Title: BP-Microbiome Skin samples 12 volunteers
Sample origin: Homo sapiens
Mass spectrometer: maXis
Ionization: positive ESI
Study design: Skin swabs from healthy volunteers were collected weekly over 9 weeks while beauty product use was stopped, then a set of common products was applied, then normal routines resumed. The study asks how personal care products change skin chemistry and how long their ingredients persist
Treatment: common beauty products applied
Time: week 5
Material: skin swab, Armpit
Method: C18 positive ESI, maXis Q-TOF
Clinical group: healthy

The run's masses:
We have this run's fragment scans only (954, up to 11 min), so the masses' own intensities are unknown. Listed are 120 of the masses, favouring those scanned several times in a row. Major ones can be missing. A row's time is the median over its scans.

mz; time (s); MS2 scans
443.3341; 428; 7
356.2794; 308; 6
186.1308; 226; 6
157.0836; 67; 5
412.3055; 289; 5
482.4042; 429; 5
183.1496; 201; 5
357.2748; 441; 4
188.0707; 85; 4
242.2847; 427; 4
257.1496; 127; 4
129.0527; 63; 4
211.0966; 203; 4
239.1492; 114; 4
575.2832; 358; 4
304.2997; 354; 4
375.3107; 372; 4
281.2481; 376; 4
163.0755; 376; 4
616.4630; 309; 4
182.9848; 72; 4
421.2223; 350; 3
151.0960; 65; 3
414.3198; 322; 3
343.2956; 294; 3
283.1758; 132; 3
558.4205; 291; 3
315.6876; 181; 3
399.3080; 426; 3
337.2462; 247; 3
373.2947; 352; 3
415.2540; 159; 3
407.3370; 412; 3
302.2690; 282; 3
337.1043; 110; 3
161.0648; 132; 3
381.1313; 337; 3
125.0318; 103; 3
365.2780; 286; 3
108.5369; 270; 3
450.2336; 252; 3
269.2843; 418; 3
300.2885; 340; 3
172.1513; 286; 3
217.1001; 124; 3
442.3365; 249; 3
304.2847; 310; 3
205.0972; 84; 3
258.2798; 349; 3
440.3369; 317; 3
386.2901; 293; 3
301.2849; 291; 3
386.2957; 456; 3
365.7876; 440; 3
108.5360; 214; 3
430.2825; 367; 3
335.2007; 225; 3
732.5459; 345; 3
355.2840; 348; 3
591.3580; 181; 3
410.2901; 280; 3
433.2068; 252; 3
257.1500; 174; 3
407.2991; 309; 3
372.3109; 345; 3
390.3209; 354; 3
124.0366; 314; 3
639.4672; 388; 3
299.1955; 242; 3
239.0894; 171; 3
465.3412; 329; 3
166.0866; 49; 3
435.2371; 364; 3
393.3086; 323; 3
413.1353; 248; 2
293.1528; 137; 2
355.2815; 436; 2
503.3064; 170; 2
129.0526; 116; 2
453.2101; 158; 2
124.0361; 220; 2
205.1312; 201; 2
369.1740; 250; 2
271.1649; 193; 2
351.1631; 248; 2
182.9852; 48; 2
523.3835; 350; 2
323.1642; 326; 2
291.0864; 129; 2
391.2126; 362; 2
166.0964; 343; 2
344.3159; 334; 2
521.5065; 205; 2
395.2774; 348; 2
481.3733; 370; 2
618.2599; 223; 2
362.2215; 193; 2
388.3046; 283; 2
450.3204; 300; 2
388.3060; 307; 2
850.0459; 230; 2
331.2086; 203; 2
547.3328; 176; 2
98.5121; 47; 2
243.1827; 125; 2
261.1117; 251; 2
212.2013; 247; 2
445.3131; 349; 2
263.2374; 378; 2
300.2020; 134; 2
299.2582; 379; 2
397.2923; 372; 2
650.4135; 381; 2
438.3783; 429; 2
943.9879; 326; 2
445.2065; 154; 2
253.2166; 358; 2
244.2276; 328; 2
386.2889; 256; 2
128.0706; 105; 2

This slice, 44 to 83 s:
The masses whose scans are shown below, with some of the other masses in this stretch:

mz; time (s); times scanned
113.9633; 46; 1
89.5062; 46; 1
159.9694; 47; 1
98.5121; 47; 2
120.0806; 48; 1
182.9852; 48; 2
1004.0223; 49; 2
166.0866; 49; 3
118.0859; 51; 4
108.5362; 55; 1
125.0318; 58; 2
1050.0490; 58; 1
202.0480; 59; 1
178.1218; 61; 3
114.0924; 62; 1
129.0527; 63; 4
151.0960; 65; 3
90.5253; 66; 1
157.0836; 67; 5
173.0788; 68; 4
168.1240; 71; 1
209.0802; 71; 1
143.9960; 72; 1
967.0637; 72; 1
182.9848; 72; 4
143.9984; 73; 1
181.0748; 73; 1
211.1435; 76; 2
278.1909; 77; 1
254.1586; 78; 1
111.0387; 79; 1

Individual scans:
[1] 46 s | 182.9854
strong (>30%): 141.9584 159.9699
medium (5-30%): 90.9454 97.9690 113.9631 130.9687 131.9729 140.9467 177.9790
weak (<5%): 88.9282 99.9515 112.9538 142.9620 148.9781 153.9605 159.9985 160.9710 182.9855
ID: Reads as inorganic or metal-containing ion.

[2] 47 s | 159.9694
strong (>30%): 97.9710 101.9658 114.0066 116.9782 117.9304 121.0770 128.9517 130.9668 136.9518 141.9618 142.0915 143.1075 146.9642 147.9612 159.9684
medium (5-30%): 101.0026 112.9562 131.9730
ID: Tentative composition C4H2NO4S+. This scan alone may not settle the call. Much of the strong signal is not assigned to this ion.

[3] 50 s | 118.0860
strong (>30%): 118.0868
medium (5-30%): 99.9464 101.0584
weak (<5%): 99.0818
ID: Ion formula C5H12NO2+; adduct and structure open.

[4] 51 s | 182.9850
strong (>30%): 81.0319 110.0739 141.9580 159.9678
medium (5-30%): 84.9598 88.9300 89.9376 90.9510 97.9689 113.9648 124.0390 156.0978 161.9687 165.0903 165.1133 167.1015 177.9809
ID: Reads as inorganic or metal-containing ion. This scan alone may not settle the call.

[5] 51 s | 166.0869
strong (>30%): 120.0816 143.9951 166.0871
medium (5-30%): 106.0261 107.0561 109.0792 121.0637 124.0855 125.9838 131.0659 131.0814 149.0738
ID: C9H12NO2+; most likely C9H11NO2 as [M+H]+. No structure assigned.

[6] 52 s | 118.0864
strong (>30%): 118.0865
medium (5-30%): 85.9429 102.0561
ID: Tentative composition C5H12NO2+.
Peaks: 102.0561: C4H8NO2+ (CH4 lost); 118.0865: C5H12NO2+ precursor

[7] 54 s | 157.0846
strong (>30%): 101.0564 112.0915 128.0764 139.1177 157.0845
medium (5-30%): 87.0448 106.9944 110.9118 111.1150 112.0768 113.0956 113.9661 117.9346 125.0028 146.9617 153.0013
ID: Precursor loses CO2 to 113.0956. Small ions: 112.0768 C6H10NO+, 87.0448 C4H7O2+. No confident formula. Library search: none.

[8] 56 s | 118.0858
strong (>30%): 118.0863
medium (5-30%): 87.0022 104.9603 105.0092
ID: Tentative composition C5H12NO2+.

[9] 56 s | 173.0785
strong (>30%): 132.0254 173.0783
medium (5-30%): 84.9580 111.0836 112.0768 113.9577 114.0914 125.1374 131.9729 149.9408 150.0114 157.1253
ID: Ion formula C6H14NaO4+; adduct and structure open. Another ion of the same compound would help confirm this. Much of the strong signal is not assigned to this ion.

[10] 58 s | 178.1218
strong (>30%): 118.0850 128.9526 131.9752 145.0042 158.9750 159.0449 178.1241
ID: Tentative composition C11H16NO+. This scan alone may not settle the call. Much of the strong signal is not assigned to this ion.

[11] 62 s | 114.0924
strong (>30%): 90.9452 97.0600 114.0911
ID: Ion formula C6H12NO+; adduct and structure open. This scan alone may not settle the call.

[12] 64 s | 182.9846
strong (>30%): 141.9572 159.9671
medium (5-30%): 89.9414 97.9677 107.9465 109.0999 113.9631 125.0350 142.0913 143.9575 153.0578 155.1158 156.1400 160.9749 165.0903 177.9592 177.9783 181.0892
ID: Reads as inorganic or metal-containing ion. This scan alone may not settle the call.

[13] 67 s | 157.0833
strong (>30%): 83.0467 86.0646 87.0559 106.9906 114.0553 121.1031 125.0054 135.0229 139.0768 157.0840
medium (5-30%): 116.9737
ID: Ion formula C6H14NaO3+; adduct and structure open. Another ion of the same compound would help confirm this. Much of the strong signal is not assigned to this ion.

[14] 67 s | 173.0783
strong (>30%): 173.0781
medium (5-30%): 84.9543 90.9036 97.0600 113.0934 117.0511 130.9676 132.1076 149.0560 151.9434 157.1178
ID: Tentative composition C6H14NaO4+. Another ion of the same compound would help confirm this.

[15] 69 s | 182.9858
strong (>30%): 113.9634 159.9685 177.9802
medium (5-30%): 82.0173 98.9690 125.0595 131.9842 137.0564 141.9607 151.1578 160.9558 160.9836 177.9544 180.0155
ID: Reads as inorganic or metal-containing ion. This scan alone may not settle the call.

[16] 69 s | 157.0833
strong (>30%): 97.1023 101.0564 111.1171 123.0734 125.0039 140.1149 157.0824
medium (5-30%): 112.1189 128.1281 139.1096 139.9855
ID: Tentative composition C6H14NaO3+. Another ion of the same compound would help confirm this. Much of the strong signal is not assigned to this ion.

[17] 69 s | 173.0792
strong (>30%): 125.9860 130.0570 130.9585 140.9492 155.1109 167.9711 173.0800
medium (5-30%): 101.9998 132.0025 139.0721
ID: Tentative composition C6H14NaO4+. Another ion of the same compound would help confirm this. Much of the strong signal is not assigned to this ion.

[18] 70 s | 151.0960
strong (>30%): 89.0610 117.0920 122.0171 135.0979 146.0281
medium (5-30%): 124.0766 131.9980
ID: Small ions: 117.0920 C6H13O2+, 89.0610 C4H9O2+. Possible markers: 89.0610 (polyethylene glycol unit). No confident formula. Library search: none.

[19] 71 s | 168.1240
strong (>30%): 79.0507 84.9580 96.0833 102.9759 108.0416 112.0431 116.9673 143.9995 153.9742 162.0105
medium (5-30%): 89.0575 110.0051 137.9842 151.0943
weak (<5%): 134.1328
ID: Tentative composition C6H18NO4+. Another ion of the same compound would help confirm this. Much of the strong signal is not assigned to this ion.

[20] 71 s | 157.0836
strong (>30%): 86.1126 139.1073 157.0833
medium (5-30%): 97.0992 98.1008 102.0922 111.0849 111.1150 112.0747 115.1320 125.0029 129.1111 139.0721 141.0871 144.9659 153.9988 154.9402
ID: Tentative composition C6H14NaO3+. Another ion of the same compound would help confirm this. Much of the strong signal is not assigned to this ion.

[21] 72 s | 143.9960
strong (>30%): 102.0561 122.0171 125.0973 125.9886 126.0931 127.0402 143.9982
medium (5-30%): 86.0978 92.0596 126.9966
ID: No confident formula. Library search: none.

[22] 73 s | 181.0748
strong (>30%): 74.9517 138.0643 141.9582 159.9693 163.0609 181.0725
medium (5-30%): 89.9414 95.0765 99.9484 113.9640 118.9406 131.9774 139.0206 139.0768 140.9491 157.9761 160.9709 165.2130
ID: Reads as inorganic or metal-containing ion. This scan alone may not settle the call.

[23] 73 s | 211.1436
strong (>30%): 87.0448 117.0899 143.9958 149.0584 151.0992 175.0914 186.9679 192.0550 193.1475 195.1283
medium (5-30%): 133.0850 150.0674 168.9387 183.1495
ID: Precursor loses CO to 183.1495. Small ions: 87.0448 C4H7O2+. No confident formula. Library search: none.

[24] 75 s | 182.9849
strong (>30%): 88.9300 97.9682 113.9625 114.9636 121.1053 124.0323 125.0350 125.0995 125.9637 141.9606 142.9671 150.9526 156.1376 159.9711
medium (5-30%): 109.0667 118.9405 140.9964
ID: Reads as inorganic or metal-containing ion. This scan alone may not settle the call.

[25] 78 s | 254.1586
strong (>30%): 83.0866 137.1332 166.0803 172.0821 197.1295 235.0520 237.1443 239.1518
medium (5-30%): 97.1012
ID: Small ions: 137.1332 C10H17+, 97.1012 C7H13+, 83.0866 C6H11+. No confident formula. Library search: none.

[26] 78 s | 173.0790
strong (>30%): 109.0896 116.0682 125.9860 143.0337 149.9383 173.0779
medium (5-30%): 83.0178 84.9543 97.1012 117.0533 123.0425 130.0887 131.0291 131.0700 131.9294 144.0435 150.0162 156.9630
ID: Tentative composition C6H14NaO4+. Another ion of the same compound would help confirm this. Much of the strong signal is not assigned to this ion.

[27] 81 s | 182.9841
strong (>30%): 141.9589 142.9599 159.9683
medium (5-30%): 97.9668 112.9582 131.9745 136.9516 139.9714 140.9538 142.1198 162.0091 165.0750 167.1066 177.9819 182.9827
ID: Reads as inorganic or metal-containing ion. This scan alone may not settle the call.

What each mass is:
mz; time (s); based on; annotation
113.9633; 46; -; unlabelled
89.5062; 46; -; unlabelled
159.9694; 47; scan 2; tentatively C4H2NO4S+ (the spectrum may be mixed)
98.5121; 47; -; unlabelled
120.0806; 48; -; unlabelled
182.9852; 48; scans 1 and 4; probably an inorganic or metal-containing ion
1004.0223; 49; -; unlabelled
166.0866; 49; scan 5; probably C9H11NO2 [M+H]+
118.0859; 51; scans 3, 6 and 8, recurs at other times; probably C5H12NO2+ (perhaps background, or a peak's tail)
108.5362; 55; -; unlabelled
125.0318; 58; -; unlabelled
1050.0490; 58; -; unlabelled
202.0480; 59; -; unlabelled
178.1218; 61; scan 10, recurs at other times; tentatively C11H16NO+ (the spectrum may be mixed) (perhaps background, or a peak's tail)
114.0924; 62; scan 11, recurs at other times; probably C6H12NO+ (perhaps background, or a peak's tail)
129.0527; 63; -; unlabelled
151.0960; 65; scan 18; unlabelled
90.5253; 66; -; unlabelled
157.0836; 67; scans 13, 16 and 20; probably C6H14NaO3+ (the spectrum may be mixed)
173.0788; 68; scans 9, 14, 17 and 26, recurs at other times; probably C6H14NaO4+ (the spectrum may be mixed) (perhaps background, or a peak's tail)
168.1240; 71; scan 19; tentatively C6H18NO4+ (the spectrum may be mixed)
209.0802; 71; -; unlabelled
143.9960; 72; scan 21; unlabelled
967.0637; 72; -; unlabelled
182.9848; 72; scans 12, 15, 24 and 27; probably an inorganic or metal-containing ion
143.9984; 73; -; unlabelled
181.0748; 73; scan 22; probably an inorganic or metal-containing ion
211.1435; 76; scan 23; unlabelled
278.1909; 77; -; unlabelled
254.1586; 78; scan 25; unlabelled
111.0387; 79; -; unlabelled